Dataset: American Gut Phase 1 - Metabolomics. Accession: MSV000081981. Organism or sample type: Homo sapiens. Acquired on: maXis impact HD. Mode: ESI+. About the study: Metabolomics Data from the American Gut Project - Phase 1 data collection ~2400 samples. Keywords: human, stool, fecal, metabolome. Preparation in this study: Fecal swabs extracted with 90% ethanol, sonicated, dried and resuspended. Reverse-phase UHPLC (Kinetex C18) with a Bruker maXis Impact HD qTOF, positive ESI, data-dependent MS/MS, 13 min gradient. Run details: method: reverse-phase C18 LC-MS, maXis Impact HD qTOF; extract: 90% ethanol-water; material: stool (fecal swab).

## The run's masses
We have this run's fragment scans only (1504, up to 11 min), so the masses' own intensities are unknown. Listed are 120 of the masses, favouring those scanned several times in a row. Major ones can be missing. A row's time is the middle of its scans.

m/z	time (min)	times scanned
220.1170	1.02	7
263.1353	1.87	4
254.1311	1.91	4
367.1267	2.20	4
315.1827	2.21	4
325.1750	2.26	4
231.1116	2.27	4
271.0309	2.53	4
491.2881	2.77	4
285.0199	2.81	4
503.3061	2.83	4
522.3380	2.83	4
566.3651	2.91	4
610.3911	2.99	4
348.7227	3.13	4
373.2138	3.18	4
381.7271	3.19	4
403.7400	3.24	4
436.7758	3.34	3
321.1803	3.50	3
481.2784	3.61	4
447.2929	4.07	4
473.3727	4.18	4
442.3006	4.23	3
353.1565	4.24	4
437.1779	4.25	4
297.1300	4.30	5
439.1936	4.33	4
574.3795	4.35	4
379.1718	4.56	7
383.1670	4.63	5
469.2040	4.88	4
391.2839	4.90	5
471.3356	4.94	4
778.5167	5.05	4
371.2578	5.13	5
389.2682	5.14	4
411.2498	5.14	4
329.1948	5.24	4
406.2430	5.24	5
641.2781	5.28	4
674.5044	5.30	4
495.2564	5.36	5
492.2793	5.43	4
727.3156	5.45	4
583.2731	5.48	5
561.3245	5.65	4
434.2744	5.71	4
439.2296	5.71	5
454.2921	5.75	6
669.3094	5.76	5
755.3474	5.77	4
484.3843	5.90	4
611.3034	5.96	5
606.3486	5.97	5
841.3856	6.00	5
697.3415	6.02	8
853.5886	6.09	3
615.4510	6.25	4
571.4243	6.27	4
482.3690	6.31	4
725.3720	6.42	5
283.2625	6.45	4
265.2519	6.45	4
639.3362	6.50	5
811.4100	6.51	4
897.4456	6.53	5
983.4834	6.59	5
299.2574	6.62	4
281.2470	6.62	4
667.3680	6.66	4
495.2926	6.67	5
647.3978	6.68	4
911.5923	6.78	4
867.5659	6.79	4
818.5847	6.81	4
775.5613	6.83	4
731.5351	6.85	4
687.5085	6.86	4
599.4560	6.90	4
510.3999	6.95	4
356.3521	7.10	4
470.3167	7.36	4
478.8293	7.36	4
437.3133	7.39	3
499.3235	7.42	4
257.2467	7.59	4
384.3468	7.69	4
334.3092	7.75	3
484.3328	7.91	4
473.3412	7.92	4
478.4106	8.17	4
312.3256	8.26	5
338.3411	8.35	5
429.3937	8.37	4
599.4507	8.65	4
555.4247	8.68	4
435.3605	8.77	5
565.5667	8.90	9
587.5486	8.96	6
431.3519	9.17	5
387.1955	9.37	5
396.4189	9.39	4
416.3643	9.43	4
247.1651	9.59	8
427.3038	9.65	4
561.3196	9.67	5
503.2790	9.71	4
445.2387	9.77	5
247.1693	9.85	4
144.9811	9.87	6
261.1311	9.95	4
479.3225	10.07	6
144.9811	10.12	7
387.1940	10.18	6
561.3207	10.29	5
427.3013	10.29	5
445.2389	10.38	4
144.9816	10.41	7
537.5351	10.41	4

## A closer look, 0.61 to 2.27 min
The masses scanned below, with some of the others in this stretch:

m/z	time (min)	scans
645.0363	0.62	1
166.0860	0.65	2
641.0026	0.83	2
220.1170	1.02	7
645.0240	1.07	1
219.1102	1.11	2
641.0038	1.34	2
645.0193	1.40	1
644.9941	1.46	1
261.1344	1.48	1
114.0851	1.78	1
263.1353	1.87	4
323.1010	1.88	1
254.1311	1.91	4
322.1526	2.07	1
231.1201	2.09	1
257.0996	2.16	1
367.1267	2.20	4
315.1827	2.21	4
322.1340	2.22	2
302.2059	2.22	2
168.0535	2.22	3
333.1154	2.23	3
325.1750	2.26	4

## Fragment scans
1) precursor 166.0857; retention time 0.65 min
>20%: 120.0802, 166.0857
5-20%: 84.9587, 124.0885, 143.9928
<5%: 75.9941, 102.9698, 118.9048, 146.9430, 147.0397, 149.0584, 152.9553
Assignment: Likely formula C9H11NO2 ([M+H]+, ion C9H12NO2+). A better scan would help confirm this.
Structure candidates for C9H11NO2 [M+H]+, most likely first: Phenylalanine, NC(Cc1ccccc1)C(=O)O: 25% | not listed: 75%
Annotated peaks: 120.0802 C8H10N+ (CH2O2 lost) | 166.0857 precursor

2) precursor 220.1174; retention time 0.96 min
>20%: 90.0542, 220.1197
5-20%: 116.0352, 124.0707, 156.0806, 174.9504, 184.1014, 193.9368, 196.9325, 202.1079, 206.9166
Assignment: Ranked ion formulas (unconfirmed): C9H18NO5+ 0.84. The first would be C9H17NO5 as [M+H]+. Under C9H18NO5+: assigned ions: 202.1079 C9H16NO4+, 90.0542 C3H8NO2+. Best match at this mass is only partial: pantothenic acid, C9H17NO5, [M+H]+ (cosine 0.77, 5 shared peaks).

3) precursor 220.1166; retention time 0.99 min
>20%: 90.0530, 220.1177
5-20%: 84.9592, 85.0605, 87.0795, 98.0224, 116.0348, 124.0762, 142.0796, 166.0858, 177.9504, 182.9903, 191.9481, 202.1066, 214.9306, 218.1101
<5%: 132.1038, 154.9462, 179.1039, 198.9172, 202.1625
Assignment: Ion formula probably C9H18NO5+.

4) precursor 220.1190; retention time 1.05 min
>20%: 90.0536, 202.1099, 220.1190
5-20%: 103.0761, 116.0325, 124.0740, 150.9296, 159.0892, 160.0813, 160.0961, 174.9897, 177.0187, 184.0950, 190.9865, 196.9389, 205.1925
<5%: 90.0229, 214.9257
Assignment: Composition C9H18NO5+; not identified further. A better scan would help confirm this.

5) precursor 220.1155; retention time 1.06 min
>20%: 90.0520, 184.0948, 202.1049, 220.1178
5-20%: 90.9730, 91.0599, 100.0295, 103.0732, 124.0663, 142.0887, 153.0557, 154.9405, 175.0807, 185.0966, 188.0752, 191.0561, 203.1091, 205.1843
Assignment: Mass differences fit H2O to 202.1049, 2 H2O to 184.0948.

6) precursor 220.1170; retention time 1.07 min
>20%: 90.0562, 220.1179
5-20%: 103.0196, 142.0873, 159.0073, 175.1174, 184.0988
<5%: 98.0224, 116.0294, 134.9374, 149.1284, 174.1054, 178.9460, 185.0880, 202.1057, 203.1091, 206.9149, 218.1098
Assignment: Composition C9H18NO5+; not identified further. A better scan would help confirm this.

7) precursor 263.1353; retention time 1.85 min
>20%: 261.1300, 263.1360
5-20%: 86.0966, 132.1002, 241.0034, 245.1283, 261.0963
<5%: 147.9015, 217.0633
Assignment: Ion formula probably C12H20N2NaO3+. This ion alone may not settle the call.

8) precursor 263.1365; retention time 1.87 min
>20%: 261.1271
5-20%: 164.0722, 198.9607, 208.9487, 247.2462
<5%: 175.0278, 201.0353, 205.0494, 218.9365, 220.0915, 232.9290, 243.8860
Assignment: Ion formula probably C12H20N2NaO3+. This ion alone may not settle the call.

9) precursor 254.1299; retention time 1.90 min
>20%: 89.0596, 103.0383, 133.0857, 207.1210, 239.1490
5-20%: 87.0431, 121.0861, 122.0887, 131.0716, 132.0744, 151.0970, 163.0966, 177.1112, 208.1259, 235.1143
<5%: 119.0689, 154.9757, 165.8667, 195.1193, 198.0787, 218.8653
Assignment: No annotation.

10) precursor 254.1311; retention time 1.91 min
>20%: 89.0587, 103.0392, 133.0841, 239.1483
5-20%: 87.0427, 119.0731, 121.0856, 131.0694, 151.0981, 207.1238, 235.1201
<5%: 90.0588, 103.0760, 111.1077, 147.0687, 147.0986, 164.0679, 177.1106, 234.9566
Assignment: Unknown.

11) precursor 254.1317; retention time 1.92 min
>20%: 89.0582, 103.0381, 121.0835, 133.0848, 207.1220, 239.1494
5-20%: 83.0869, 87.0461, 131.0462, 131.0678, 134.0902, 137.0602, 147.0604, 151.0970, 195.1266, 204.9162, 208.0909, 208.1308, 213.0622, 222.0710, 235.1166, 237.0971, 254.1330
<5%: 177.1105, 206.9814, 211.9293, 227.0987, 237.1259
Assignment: Reads as magnesium adduct ion (MgC8H21N3O3Na+).

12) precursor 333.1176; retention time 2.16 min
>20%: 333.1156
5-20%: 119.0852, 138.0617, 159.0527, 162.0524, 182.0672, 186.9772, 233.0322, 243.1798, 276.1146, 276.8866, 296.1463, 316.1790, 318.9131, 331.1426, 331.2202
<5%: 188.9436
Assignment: Ion formula probably C12H22NaO9+. A better scan would help confirm this.

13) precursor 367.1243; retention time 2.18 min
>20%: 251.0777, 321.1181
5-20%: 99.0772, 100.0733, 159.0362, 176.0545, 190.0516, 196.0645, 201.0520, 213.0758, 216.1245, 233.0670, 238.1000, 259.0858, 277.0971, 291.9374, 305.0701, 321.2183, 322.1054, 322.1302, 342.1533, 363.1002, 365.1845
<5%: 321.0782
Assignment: Likely formula C18H17F3N2O3 ([M+H]+, ion C18H18F3N2O3+). A better scan would help confirm this.
Structure candidates for C18H17F3N2O3 [M+H]+, most likely first: Ridogrel, O=C(O)CCCCON=C(c1cccnc1)c1cccc(C(F)(F)F)c1: 25% | not listed: 75%
Annotated peaks: 159.0362 C6H5F2N2O+ | 201.0520 C10H8F3O+ (C8H10N2O2 lost) | 213.0758 C11H10F3N+• | 251.0777 C13H10F3N2+ (C5H8O3 lost) | 259.0858 C14H12FN2O2+ (C4H6F2O lost) | 277.0971 C14H14FN2O3+ (C4H4F2 lost) | 321.1181 C17H17F2NO3+• | 322.1054 C17H15F3NO2+ (CH3NO lost)

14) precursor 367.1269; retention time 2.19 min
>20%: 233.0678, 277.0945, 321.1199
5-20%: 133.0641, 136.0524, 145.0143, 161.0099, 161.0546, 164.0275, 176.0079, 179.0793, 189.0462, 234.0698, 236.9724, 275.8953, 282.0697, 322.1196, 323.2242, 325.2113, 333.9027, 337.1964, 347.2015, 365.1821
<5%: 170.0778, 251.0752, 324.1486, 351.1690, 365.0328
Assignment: Ion formula probably C20H19N2O5+. A better scan would help confirm this.

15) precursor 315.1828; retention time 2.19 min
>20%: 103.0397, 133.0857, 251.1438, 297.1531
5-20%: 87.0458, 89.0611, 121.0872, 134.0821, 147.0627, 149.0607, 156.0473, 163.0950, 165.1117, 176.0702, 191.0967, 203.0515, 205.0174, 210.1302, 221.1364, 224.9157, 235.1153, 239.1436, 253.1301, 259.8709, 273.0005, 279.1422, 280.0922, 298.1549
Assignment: Reads as magnesium adduct ion (MgC15H31O3S+).

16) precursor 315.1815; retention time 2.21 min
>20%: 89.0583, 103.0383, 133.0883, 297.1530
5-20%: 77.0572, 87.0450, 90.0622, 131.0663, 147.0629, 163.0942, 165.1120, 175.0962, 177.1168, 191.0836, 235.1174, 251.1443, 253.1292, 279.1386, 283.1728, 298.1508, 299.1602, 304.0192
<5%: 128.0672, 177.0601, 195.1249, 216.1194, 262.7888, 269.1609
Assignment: Reads as magnesium adduct ion (MgC15H31O3S+).

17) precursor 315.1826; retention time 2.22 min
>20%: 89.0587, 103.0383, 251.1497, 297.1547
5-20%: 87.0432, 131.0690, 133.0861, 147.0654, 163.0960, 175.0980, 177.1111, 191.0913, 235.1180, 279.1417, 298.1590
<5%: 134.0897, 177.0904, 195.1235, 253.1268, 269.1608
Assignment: Reads as magnesium adduct ion (MgC15H31O3S+).

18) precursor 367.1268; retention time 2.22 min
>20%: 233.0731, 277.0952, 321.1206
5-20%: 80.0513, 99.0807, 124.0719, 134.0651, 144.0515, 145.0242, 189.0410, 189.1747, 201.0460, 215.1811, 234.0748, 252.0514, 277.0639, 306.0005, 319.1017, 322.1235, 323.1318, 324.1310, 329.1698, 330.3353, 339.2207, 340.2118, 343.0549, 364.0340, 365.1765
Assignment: Ion formula probably C20H19N2O5+. A better scan would help confirm this.

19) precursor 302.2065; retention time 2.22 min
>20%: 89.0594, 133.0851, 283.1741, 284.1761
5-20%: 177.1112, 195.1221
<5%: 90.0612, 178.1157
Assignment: Reads as magnesium adduct ion (MgC16H31O2Na+).

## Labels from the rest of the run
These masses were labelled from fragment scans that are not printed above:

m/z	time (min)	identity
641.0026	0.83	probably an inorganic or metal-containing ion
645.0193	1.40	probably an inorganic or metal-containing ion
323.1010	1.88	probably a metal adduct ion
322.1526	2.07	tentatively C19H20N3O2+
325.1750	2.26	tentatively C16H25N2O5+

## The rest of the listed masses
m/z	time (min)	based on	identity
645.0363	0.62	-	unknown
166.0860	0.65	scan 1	probably C9H11NO2 [M+H]+
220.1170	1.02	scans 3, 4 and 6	tentatively C9H18NO5+
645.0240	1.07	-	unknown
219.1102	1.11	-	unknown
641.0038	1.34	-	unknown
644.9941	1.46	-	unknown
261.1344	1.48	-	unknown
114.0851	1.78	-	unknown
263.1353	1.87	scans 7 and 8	tentatively C12H20N2NaO3+
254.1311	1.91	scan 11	probably a magnesium adduct ion
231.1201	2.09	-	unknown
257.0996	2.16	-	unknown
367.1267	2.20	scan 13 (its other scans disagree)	probably C18H17F3N2O3 [M+H]+
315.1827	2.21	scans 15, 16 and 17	probably a magnesium adduct ion, in a PEG-type series, so probably a contaminant
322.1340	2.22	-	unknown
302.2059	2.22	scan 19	probably a magnesium adduct ion
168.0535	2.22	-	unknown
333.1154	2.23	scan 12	tentatively C12H22NaO9+